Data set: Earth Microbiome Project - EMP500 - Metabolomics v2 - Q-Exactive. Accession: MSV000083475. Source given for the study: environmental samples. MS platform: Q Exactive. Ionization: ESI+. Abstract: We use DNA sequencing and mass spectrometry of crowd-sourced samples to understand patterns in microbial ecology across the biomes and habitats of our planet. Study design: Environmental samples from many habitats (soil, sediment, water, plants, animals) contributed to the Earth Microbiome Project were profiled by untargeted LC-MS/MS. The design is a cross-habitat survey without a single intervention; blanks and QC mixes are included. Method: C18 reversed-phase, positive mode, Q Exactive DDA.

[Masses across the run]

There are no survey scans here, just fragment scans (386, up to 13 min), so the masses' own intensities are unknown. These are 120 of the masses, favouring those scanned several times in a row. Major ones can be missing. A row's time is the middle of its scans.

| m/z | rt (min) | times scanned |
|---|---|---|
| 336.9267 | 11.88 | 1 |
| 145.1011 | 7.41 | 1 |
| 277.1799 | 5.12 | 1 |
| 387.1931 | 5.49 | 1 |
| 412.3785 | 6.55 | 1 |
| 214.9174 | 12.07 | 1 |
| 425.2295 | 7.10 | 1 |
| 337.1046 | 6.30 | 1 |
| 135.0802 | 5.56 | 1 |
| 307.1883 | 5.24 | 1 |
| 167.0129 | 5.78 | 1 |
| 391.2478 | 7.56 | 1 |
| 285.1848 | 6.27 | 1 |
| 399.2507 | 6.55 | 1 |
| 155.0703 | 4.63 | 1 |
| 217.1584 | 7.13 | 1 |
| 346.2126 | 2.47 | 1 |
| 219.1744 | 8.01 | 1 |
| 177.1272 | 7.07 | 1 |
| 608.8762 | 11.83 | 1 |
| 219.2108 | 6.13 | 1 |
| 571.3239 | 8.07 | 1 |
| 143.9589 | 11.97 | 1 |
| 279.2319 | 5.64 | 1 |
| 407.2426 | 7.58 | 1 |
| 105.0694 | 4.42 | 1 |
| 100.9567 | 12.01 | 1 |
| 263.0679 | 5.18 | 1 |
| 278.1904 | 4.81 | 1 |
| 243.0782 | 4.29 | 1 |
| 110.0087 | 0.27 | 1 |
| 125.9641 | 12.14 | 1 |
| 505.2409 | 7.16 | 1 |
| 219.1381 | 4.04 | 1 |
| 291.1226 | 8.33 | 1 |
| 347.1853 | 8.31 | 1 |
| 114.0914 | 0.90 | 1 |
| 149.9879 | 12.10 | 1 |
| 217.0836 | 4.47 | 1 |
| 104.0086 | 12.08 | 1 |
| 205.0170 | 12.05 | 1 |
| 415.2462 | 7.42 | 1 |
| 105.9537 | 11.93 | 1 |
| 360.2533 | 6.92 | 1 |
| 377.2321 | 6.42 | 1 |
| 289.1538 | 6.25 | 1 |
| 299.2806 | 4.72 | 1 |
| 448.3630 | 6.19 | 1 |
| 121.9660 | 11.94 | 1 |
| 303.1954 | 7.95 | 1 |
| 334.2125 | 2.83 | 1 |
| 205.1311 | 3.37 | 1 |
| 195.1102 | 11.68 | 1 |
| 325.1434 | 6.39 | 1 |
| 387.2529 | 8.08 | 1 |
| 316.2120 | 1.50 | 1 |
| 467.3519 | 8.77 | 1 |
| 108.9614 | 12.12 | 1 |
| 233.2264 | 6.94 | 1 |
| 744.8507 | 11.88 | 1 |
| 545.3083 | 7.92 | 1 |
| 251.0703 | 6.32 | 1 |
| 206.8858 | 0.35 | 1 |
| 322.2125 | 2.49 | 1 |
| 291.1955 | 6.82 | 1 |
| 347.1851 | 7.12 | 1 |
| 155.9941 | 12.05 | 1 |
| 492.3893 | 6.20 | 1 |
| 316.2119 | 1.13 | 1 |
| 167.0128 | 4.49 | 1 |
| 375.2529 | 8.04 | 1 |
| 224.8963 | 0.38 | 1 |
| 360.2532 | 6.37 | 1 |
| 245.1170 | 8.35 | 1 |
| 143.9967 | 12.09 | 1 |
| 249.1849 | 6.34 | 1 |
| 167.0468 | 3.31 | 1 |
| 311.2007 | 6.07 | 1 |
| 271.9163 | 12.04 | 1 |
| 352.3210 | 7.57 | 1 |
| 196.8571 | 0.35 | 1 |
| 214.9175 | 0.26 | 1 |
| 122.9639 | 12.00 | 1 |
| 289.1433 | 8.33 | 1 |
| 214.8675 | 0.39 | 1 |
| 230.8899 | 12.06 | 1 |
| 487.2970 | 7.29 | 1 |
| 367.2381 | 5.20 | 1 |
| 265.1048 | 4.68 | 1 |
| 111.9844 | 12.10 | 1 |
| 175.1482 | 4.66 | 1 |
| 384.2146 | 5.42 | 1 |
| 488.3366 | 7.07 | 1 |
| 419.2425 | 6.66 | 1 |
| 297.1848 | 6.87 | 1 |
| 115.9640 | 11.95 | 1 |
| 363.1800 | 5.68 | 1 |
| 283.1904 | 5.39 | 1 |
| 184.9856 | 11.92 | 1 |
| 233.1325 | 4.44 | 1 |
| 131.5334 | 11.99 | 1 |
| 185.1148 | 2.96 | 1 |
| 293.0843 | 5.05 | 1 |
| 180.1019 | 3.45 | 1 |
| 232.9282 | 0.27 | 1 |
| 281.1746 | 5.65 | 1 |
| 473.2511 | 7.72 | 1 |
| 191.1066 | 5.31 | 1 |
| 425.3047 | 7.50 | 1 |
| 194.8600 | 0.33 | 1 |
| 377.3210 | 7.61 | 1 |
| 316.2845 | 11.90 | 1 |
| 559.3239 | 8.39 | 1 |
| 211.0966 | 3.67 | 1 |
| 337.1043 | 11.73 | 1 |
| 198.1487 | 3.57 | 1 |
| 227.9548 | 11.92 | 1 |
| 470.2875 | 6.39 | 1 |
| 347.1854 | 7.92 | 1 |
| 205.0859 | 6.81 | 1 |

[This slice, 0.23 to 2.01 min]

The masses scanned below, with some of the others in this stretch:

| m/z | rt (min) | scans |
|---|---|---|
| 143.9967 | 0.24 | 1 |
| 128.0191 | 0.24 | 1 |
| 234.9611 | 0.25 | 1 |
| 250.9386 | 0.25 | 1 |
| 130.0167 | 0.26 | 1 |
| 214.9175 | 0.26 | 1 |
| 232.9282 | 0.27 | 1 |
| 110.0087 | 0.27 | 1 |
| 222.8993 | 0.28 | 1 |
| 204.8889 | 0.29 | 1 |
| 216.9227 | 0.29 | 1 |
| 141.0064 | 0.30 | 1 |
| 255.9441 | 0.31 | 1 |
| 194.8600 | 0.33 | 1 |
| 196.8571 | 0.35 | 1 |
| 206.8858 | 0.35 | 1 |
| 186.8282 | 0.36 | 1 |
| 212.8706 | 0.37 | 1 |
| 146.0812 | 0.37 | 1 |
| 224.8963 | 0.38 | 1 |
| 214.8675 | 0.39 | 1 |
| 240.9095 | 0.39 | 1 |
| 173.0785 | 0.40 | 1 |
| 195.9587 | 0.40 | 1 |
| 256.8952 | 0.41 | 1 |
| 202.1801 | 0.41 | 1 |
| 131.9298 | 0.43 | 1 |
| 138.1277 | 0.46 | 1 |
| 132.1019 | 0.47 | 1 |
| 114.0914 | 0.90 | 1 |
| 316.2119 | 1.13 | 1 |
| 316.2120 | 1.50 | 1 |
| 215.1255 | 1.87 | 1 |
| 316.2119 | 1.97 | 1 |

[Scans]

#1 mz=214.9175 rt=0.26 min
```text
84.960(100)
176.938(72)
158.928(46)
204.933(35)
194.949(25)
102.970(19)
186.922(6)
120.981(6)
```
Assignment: Reads as inorganic or metal-containing ion. Confidence 0.80.

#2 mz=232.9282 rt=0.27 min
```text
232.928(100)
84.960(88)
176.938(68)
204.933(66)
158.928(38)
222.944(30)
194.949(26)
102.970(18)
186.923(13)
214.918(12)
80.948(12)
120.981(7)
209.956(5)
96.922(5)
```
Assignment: Reads as inorganic or metal-containing ion. Confidence 0.80.

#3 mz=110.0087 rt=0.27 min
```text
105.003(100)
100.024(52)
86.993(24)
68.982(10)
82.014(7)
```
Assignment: Likely magnesium adduct ion: MgC3H4NO2+. Confidence 0.97.

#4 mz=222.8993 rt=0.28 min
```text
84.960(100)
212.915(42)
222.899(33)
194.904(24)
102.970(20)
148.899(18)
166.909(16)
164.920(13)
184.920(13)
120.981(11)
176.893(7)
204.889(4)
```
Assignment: Reads as inorganic or metal-containing ion. Confidence 0.80.

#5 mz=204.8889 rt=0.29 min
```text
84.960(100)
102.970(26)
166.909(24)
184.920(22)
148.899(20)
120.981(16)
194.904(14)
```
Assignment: Reads as inorganic or metal-containing ion. Confidence 0.80.

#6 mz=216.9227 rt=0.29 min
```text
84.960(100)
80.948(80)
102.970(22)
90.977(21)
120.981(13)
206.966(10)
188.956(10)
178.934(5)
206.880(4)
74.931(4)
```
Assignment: Reads as inorganic or metal-containing ion. Confidence 0.80.

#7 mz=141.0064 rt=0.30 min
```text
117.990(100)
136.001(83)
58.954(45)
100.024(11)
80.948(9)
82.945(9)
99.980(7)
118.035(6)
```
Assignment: Likely magnesium adduct ion: MgC4H6N2Cl+. Confidence 0.69.

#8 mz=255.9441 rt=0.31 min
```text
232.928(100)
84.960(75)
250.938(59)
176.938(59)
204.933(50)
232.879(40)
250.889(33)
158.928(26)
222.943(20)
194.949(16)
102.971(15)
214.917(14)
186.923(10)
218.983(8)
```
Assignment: Reads as inorganic or metal-containing ion. Confidence 0.80.

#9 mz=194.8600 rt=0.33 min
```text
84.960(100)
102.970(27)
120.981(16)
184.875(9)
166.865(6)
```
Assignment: Reads as inorganic or metal-containing ion. Confidence 0.80.

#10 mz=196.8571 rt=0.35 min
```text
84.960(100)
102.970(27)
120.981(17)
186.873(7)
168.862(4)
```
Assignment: Reads as inorganic or metal-containing ion. Confidence 0.80.

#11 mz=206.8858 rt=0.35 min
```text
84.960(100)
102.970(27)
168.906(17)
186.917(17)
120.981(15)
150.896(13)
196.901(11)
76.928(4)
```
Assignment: Reads as inorganic or metal-containing ion. Confidence 0.80.

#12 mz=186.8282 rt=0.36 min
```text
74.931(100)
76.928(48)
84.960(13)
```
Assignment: Reads as inorganic or metal-containing ion. Confidence 0.80.

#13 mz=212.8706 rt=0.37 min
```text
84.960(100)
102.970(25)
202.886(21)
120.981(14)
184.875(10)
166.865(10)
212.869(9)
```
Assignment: Reads as inorganic or metal-containing ion. Confidence 0.80.

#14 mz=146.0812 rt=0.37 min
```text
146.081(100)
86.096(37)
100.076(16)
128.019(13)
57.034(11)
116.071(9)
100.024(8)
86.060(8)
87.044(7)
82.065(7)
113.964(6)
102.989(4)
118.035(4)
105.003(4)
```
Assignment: Likely formula C6H11NO3 ([M+H]+, ion C6H12NO3+). Confidence 0.80.
Possible structures for C6H11NO3 [M+H]+ (probability):
but-2-en-2-yl 2-aminoethaneperoxoate, CC=C(C)OOC(=O)CN (0.08)
6-amino-2-oxohexanoic acid, NCCCCC(=O)C(=O)O (0.06)
O=C(O)C1CCC(O)CN1 (0.04)
other (0.82)

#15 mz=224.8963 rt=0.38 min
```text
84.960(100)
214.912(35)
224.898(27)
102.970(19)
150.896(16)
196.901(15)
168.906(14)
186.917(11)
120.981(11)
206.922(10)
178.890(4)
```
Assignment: Reads as inorganic or metal-containing ion. Confidence 0.80.

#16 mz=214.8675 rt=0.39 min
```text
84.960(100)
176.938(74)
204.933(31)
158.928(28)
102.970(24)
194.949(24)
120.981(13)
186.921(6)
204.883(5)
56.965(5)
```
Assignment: Reads as inorganic or metal-containing ion. Confidence 0.80.

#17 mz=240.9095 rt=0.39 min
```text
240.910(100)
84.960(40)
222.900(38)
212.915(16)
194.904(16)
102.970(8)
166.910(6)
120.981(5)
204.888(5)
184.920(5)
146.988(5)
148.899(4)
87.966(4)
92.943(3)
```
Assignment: Reads as inorganic or metal-containing ion. Confidence 0.80.

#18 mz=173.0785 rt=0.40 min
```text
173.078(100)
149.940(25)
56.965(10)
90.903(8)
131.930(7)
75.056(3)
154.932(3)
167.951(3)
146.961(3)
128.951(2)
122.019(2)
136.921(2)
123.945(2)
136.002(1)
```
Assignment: Tentative composition C6H14NaO4+. This ion alone may not settle the call.

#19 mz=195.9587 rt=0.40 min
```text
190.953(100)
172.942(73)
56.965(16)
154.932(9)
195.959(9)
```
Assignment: Reads as inorganic or metal-containing ion. Confidence 0.80.

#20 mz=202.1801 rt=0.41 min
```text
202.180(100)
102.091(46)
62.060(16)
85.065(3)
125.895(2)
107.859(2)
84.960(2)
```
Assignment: Assigned ions: 102.091 C5H12NO+, 85.065 C5H9O+, 62.060 C2H8NO+. Likely 4-Hydroxy-1-(2-hydroxyethyl)-2,2,6,6-tetramethylpiperidine, CC1(C)CC(O)CC(C)(C)N1CCO (C11H23NO2, [M+H]+). Confidence 0.78. Likely class: Piperidines.
Possible structures for C11H23NO2 [M+H]+ (probability):
4-Hydroxy-1-(2-hydroxyethyl)-2,2,6,6-tetramethylpiperidine, CC1(C)CC(O)CC(C)(C)N1CCO (0.78)
1-(2-hydroxyethyl)-2,2,5,6-tetramethylpiperidin-4-ol, CC1C(O)CC(C)(C)N(CCO)C1C (0.04)
1-(2-hydroxyethyl)-2,2,5,5-tetramethylpiperidin-4-ol, CC1(C)CN(CCO)C(C)(C)CC1O (0.04)
other (0.14)

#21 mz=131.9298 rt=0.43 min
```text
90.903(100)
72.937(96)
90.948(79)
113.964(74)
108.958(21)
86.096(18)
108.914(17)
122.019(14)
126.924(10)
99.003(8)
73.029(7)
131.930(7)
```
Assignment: Reads as inorganic or metal-containing ion. Confidence 0.80.

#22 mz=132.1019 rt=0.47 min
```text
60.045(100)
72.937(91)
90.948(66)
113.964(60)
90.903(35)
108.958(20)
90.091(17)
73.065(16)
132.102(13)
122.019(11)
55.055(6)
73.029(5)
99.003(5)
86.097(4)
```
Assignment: Fragments: 90.091 C4H12NO+, 73.065 C4H9O+, 60.045 C2H6NO+. Likely formula C6H13NO2 ([M+H]+, ion C6H14NO2+). Much of the strong signal is not assigned to this ion.

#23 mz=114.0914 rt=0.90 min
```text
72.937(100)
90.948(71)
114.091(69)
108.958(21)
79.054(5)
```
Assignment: Tentative composition C6H12NO+. Much of the strong signal is not assigned to this ion.

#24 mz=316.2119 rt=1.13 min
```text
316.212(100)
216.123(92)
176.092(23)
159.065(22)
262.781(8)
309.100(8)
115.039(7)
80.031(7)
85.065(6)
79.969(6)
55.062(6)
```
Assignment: [M+H]+ of C16H29NO5; best candidate, uncertain: COC(=O)CCC(=O)OCCN1C(C)(C)CC(O)CC1(C)C. Confidence 0.63.
Possible structures for C16H29NO5 [M+H]+ (probability):
COC(=O)CCC(=O)OCCN1C(C)(C)CC(O)CC1(C)C (0.63)
C=C(CC(=O)OC)OOCCN1C(C)(C)CC(O)CC1(C)C (0.06)
COC(=O)CCC(=O)OCCN1C(C)(C)CCC(O)C1(C)C (0.03)
other (0.28)

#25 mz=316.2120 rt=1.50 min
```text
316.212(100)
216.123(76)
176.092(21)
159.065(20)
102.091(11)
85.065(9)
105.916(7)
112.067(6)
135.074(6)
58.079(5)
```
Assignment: Assigned ions: 216.123 C10H18NO4+, 176.092 C7H14NO4+, 159.065 C7H11O4+, 102.091 C5H12NO+. [M+H]+ of C16H29NO5; best candidate, uncertain: COC(=O)CCC(=O)OCCN1C(C)(C)CC(O)CC1(C)C. Confidence 0.63.
Possible structures for C16H29NO5 [M+H]+ (probability):
COC(=O)CCC(=O)OCCN1C(C)(C)CC(O)CC1(C)C (0.63)
C=C(CC(=O)OC)OOCCN1C(C)(C)CC(O)CC1(C)C (0.06)
COC(=O)CCC(=O)OCCN1C(C)(C)CCC(O)C1(C)C (0.03)
other (0.28)

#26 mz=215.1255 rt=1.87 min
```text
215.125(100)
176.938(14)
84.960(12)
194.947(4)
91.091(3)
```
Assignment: Reads as inorganic or metal-containing ion. This scan alone may not settle the call. Confidence 0.77.

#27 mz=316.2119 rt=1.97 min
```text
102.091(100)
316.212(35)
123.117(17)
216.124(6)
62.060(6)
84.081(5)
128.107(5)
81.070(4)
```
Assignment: Likely formula C16H29NO5 ([M+H]+, ion C16H30NO5+). Confidence 0.89. Likely class: Fatty Acyls.
Possible structures for C16H29NO5 [M+H]+ (probability):
COC(=O)CCC(=O)OCCN1C(C)(C)CC(O)CC1(C)C (0.11)
CC1(C)CC(OC(=O)CCCC(=O)O)CC(C)(C)N1CCO (in silico) (0.03)
COC(=O)CCC(=O)OC1CC(C)(C)N(CCO)C(C)(C)C1 (in silico) (0.03)
other (0.83)

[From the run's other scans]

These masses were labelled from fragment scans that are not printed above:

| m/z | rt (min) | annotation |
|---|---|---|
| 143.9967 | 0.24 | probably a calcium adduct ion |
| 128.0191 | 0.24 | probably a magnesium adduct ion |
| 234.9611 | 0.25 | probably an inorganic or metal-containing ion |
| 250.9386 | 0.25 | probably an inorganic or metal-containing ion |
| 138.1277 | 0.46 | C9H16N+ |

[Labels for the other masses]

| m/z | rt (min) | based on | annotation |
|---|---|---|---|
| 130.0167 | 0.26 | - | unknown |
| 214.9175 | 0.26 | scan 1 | probably an inorganic or metal-containing ion |
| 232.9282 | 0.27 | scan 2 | probably an inorganic or metal-containing ion |
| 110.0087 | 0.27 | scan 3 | probably a magnesium adduct ion |
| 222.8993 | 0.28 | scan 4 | probably an inorganic or metal-containing ion |
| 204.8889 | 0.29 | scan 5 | probably an inorganic or metal-containing ion |
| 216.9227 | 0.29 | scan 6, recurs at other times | probably an inorganic or metal-containing ion (perhaps background, or a peak's tail) |
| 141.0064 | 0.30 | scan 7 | probably a magnesium adduct ion |
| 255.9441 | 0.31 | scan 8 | probably an inorganic or metal-containing ion |
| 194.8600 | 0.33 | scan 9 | probably an inorganic or metal-containing ion |
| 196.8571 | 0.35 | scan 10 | probably an inorganic or metal-containing ion |
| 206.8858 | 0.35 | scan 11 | probably an inorganic or metal-containing ion |
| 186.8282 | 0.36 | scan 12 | probably an inorganic or metal-containing ion |
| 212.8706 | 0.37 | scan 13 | probably an inorganic or metal-containing ion |
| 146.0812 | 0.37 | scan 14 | probably C6H11NO3 [M+H]+ |
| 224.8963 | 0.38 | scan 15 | probably an inorganic or metal-containing ion |
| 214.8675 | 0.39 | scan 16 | probably an inorganic or metal-containing ion |
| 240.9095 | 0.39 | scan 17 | probably an inorganic or metal-containing ion |
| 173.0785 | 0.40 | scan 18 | tentatively C6H14NaO4+ |
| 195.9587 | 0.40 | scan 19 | probably an inorganic or metal-containing ion |
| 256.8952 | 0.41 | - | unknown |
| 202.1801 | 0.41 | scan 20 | likely 4-Hydroxy-1-(2-hydroxyethyl)-2,2,6,6-tetramethylpiperidine, C11H23NO2 [M+H]+, usually a lab contaminant |
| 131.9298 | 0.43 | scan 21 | probably an inorganic or metal-containing ion |
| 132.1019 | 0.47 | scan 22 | probably C6H13NO2 [M+H]+ (the spectrum may be mixed) |
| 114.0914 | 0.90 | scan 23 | tentatively C6H12NO+ (the spectrum may be mixed) |
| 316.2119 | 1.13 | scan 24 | tentatively COC(=O)CCC(=O)OCCN1C(C)(C)CC(O)CC1(C)C, C16H29NO5 [M+H]+, usually a lab contaminant |
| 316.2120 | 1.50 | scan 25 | tentatively COC(=O)CCC(=O)OCCN1C(C)(C)CC(O)CC1(C)C, C16H29NO5 [M+H]+, usually a lab contaminant |
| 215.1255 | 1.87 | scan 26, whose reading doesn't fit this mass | unknown |
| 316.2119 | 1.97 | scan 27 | probably C16H29NO5 [M+H]+ |